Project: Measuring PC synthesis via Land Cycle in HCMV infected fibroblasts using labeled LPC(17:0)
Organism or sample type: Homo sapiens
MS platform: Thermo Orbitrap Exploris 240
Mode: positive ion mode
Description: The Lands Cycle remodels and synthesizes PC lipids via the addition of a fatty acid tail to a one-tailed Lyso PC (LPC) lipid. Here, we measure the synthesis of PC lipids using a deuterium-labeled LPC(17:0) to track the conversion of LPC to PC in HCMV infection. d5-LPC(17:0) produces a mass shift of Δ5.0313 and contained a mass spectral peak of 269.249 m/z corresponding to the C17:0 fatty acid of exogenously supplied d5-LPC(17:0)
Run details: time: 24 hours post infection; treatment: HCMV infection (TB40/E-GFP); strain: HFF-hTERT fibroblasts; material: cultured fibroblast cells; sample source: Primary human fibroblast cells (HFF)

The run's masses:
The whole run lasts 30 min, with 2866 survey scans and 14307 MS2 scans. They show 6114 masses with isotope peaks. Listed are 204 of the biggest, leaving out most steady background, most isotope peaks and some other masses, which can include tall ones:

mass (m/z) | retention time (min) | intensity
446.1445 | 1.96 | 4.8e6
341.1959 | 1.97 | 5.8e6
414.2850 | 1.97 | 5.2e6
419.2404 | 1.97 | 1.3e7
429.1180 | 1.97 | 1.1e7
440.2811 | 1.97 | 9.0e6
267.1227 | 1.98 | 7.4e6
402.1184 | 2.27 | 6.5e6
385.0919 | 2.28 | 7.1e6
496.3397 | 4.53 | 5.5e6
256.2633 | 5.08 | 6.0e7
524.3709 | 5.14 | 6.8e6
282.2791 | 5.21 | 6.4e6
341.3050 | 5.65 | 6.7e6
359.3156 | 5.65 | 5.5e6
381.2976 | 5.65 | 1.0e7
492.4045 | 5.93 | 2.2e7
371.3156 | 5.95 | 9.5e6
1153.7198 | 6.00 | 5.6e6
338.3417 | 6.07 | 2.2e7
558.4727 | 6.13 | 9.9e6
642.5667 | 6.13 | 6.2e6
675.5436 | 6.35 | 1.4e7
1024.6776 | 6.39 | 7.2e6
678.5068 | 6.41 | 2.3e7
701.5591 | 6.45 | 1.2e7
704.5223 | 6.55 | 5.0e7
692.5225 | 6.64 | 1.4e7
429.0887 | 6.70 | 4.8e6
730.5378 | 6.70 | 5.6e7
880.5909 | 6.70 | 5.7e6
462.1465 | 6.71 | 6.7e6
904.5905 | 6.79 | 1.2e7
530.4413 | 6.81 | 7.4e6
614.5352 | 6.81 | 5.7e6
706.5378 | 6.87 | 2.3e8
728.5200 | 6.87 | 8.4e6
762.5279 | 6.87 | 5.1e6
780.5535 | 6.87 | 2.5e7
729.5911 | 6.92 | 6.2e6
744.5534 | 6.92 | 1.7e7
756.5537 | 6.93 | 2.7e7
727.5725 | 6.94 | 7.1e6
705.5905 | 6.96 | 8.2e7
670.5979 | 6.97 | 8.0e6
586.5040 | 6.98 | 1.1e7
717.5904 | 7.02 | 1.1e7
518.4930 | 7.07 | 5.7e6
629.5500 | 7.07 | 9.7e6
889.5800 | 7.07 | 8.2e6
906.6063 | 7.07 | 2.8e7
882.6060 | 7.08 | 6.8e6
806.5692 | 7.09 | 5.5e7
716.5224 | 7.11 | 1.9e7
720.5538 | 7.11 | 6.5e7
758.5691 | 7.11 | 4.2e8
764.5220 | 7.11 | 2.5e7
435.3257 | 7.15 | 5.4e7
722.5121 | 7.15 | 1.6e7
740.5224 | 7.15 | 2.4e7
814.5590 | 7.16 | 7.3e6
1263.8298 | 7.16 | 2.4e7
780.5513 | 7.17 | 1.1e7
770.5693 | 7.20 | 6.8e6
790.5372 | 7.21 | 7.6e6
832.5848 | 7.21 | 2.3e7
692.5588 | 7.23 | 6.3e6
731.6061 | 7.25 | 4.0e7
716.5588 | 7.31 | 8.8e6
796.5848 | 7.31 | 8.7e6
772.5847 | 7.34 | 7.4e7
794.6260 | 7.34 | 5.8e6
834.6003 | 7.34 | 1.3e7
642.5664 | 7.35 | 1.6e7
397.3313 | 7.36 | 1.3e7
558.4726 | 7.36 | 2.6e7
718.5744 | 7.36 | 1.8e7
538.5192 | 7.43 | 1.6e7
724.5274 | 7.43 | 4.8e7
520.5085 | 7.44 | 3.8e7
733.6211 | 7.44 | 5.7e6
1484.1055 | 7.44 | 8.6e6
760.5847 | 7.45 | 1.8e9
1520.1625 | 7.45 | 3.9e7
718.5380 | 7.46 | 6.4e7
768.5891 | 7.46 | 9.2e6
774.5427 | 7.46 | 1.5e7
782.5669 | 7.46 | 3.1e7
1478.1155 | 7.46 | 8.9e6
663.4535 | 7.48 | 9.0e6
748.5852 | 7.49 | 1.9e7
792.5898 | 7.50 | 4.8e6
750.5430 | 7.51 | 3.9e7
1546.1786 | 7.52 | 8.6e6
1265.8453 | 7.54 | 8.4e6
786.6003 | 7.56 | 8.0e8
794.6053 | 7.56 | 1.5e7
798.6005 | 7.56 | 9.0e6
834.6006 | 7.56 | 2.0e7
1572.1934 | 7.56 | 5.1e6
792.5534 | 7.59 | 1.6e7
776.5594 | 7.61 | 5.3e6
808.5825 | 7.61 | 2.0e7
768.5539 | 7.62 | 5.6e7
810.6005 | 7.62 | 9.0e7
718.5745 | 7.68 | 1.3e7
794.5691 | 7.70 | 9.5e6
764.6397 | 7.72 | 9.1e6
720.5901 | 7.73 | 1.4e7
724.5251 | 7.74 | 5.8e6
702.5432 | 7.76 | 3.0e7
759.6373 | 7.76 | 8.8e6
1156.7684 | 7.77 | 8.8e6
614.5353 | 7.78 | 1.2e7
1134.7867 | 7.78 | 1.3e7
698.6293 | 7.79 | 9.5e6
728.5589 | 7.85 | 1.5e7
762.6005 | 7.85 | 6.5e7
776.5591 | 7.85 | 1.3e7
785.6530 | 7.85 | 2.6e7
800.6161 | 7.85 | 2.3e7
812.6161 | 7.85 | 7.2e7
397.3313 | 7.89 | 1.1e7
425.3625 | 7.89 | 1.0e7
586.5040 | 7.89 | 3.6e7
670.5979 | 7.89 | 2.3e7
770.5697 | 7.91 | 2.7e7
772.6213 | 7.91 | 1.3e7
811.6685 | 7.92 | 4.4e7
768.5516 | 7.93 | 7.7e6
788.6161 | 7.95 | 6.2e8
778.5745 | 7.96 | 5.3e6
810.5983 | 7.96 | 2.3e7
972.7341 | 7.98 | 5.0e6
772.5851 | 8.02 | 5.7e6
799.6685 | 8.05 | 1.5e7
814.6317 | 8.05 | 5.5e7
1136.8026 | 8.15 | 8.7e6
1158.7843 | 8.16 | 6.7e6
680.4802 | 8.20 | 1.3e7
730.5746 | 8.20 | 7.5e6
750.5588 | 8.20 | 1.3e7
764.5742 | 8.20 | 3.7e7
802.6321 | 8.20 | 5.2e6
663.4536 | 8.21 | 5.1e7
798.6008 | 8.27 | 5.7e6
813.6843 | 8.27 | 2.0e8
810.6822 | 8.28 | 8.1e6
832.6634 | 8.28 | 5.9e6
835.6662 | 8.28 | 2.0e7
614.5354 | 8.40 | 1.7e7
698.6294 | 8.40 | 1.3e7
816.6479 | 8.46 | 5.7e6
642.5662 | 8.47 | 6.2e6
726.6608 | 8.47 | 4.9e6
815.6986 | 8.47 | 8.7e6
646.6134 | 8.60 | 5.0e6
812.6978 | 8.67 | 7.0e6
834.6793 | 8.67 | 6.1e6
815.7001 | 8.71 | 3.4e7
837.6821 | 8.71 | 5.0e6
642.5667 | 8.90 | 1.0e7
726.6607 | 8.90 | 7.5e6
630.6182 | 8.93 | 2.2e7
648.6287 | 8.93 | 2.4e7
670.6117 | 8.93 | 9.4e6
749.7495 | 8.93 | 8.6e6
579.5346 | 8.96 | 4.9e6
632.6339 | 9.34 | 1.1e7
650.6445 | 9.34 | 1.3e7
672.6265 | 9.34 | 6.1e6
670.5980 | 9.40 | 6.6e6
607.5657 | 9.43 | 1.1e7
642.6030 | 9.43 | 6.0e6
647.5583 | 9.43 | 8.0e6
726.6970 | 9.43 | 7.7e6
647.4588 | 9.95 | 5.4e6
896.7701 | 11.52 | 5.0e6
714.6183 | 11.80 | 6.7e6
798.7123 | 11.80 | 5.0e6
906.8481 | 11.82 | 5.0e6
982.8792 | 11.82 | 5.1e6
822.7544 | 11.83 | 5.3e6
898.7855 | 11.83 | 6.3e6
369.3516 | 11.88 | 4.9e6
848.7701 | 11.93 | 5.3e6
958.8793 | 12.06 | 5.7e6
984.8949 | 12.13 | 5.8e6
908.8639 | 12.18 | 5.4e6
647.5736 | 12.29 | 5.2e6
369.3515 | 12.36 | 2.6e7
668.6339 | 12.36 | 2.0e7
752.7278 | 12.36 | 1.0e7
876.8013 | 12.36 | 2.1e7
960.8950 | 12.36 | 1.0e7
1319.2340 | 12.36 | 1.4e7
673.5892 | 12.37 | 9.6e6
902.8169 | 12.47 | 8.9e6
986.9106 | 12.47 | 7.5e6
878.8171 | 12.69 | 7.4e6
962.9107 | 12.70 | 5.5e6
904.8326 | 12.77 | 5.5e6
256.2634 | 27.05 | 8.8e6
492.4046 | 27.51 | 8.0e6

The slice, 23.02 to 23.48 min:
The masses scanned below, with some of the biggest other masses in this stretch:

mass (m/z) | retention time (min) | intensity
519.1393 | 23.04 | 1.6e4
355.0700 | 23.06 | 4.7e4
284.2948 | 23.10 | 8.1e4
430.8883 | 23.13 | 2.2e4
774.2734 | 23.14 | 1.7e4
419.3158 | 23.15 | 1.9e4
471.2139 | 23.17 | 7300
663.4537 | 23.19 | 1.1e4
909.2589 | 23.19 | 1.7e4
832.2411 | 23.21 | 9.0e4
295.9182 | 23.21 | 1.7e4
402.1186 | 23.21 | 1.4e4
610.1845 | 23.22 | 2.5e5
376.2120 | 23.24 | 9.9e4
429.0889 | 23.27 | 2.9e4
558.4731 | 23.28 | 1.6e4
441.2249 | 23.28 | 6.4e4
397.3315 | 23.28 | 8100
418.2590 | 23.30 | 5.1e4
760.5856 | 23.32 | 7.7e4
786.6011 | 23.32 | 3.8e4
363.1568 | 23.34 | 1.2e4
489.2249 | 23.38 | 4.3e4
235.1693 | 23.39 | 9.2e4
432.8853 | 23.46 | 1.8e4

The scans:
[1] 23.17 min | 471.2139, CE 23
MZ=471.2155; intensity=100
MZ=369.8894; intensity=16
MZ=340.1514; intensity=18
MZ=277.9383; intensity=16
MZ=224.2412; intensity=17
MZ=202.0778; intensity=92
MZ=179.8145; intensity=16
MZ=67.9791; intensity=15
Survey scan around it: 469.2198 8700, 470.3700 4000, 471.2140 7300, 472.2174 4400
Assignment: No formula scored well. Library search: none.

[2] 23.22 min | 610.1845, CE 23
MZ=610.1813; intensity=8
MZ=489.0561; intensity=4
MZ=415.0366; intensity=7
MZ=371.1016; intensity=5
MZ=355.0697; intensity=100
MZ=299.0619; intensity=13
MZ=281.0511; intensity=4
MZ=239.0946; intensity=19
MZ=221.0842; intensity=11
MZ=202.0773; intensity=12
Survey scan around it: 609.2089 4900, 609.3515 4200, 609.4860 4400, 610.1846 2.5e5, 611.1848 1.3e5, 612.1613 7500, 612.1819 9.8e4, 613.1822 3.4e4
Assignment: Reads as siloxane background ion. (p = 0.95)

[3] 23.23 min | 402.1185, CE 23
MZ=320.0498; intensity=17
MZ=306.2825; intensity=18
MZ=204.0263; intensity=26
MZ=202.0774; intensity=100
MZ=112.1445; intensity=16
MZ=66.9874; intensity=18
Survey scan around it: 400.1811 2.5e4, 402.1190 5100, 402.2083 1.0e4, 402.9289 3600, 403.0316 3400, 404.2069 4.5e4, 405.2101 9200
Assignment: Formula candidates: C20H20NO8+, score 0.36. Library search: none. The spectrum may be mixed.

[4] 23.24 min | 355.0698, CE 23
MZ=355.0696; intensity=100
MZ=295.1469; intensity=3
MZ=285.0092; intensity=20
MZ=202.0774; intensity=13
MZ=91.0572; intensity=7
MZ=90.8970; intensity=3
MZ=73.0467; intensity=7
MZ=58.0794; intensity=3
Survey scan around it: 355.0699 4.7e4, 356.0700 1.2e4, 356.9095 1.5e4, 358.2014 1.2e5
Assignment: Reads as siloxane background ion. (p = 0.95)

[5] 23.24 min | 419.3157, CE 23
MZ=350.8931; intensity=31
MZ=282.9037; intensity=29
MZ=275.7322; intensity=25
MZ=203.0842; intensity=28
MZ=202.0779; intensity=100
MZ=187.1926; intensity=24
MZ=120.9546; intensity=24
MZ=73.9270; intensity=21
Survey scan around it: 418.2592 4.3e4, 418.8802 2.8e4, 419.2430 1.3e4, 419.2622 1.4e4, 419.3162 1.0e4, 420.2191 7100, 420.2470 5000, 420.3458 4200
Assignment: Ion formula probably C26H43O4+. Much of the strong signal is not assigned to this ion. The spectrum may be mixed.

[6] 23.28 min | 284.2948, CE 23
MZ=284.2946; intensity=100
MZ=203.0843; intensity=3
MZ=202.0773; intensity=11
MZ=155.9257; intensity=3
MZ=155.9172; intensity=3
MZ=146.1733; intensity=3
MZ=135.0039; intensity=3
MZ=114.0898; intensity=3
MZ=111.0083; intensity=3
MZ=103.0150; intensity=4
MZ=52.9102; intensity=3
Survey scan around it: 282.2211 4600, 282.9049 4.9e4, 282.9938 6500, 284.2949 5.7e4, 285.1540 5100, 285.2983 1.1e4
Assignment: Ion formula probably C18H38NO+.

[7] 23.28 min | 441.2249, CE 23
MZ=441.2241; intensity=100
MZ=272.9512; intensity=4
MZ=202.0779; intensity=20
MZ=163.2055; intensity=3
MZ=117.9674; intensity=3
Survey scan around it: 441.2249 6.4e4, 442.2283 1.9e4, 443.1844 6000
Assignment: Ion formula probably C24H34NaO6+. (p = 0.60).
Structure candidates for C24H34O6 [M+Na]+, most likely first: COCC(Cc1ccc(OC)c(OC)c1)C(COC)Cc1ccc(OC)c(OC)c1, p=34%; not listed, p=66%

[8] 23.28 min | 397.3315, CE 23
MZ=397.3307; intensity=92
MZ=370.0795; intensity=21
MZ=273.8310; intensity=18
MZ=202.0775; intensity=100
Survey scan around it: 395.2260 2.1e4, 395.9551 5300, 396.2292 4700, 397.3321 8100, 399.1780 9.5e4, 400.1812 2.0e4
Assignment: Ion formula probably C24H45O4+. This scan alone may not settle the call.

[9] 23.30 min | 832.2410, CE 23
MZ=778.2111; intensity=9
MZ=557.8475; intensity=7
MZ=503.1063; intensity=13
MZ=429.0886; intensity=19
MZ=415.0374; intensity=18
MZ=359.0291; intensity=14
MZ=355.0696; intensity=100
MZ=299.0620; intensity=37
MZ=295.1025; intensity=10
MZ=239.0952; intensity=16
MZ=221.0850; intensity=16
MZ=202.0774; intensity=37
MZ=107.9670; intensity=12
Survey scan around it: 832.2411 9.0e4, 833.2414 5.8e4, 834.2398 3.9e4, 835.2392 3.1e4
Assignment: Reads as siloxane background ion. (p = 0.95)

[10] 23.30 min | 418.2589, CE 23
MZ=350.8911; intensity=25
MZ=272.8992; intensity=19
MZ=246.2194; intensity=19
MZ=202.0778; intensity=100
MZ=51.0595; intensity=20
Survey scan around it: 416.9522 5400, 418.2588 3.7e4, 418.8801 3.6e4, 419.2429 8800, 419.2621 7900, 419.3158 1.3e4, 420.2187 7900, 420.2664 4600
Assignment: Ion formula probably C24H36NO5+. (p = 0.60)

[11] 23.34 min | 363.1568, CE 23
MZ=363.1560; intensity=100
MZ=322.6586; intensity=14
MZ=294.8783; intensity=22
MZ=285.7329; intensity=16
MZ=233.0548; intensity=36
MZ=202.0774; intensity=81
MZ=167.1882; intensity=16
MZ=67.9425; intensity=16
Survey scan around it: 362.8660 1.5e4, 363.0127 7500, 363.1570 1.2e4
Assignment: Ion formula probably C21H24NaO4+. Another ion of the same compound would help confirm this. Much of the strong signal is not assigned to this ion. The spectrum may be mixed.

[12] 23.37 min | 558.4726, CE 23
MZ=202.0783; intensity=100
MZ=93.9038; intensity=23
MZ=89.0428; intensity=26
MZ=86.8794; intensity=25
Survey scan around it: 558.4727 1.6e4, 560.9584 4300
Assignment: Ion formula probably C32H64NO6+.

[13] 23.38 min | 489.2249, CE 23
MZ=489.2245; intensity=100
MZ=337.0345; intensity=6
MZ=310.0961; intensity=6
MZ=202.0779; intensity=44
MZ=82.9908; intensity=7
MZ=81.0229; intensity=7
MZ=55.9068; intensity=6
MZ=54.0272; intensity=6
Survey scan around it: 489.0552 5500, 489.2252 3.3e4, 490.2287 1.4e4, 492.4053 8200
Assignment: Formula candidates: C23H38O9P+, score 0.18. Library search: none.

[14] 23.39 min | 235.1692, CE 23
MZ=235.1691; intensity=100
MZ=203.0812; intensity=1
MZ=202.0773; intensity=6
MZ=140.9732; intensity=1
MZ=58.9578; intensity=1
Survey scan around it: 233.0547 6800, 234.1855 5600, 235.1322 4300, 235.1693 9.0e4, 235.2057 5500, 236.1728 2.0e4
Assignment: Ion formula probably C15H23O2+.

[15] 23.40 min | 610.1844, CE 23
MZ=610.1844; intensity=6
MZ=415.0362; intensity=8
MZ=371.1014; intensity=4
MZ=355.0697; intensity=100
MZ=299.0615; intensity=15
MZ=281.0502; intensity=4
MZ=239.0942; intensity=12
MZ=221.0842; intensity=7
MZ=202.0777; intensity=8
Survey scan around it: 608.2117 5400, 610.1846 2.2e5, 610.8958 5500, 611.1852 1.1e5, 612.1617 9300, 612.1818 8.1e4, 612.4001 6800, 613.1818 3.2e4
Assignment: Reads as siloxane background ion. (p = 0.95)

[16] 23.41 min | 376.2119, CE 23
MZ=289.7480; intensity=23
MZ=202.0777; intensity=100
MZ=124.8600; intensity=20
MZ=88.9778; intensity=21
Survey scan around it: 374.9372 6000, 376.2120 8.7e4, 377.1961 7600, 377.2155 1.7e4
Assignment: Ion formula probably C21H30NO5+. (p = 0.62)

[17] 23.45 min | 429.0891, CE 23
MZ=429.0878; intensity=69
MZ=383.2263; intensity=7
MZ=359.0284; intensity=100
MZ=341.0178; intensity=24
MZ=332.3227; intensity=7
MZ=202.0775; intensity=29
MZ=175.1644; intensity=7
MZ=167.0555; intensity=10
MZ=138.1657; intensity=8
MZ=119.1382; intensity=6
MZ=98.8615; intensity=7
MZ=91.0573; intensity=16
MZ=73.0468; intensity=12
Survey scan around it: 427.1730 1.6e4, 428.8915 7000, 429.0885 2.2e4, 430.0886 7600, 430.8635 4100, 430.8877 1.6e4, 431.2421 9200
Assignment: Reads as siloxane background ion. (p = 0.95)

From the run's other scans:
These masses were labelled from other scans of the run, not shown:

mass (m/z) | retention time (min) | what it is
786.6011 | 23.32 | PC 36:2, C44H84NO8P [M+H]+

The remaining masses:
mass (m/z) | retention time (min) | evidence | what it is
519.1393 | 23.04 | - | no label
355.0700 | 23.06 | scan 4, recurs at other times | probably a siloxane background ion (perhaps background, or a peak's tail)
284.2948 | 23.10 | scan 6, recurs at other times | tentatively C18H38NO+ (perhaps background, or a peak's tail)
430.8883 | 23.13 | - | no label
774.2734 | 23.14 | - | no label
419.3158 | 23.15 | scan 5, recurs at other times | tentatively C26H43O4+ (the spectrum may be mixed) (perhaps background, or a peak's tail)
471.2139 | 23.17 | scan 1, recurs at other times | no label (perhaps background, or a peak's tail)
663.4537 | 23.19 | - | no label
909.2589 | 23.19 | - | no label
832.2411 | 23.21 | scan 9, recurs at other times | probably a siloxane background ion (perhaps background, or a peak's tail)
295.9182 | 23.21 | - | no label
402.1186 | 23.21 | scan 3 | no label
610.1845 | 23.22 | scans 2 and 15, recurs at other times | probably a siloxane background ion (perhaps background, or a peak's tail)
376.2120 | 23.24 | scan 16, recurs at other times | tentatively C21H30NO5+ (perhaps background, or a peak's tail)
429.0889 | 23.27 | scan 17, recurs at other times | probably a siloxane background ion (perhaps background, or a peak's tail)
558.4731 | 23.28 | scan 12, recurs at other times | tentatively C32H64NO6+ (perhaps background, or a peak's tail)
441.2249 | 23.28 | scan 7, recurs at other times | tentatively C24H34NaO6+ (perhaps background, or a peak's tail)
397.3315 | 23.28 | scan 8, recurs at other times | tentatively C24H45O4+ (perhaps background, or a peak's tail)
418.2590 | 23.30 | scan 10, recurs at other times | tentatively C24H36NO5+ (perhaps background, or a peak's tail)
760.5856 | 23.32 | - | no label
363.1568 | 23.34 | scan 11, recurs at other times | tentatively C21H24NaO4+ (the spectrum may be mixed) (perhaps background, or a peak's tail)
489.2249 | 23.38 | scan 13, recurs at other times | no label (perhaps background, or a peak's tail)
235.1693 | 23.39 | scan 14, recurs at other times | tentatively C15H23O2+ (perhaps background, or a peak's tail)
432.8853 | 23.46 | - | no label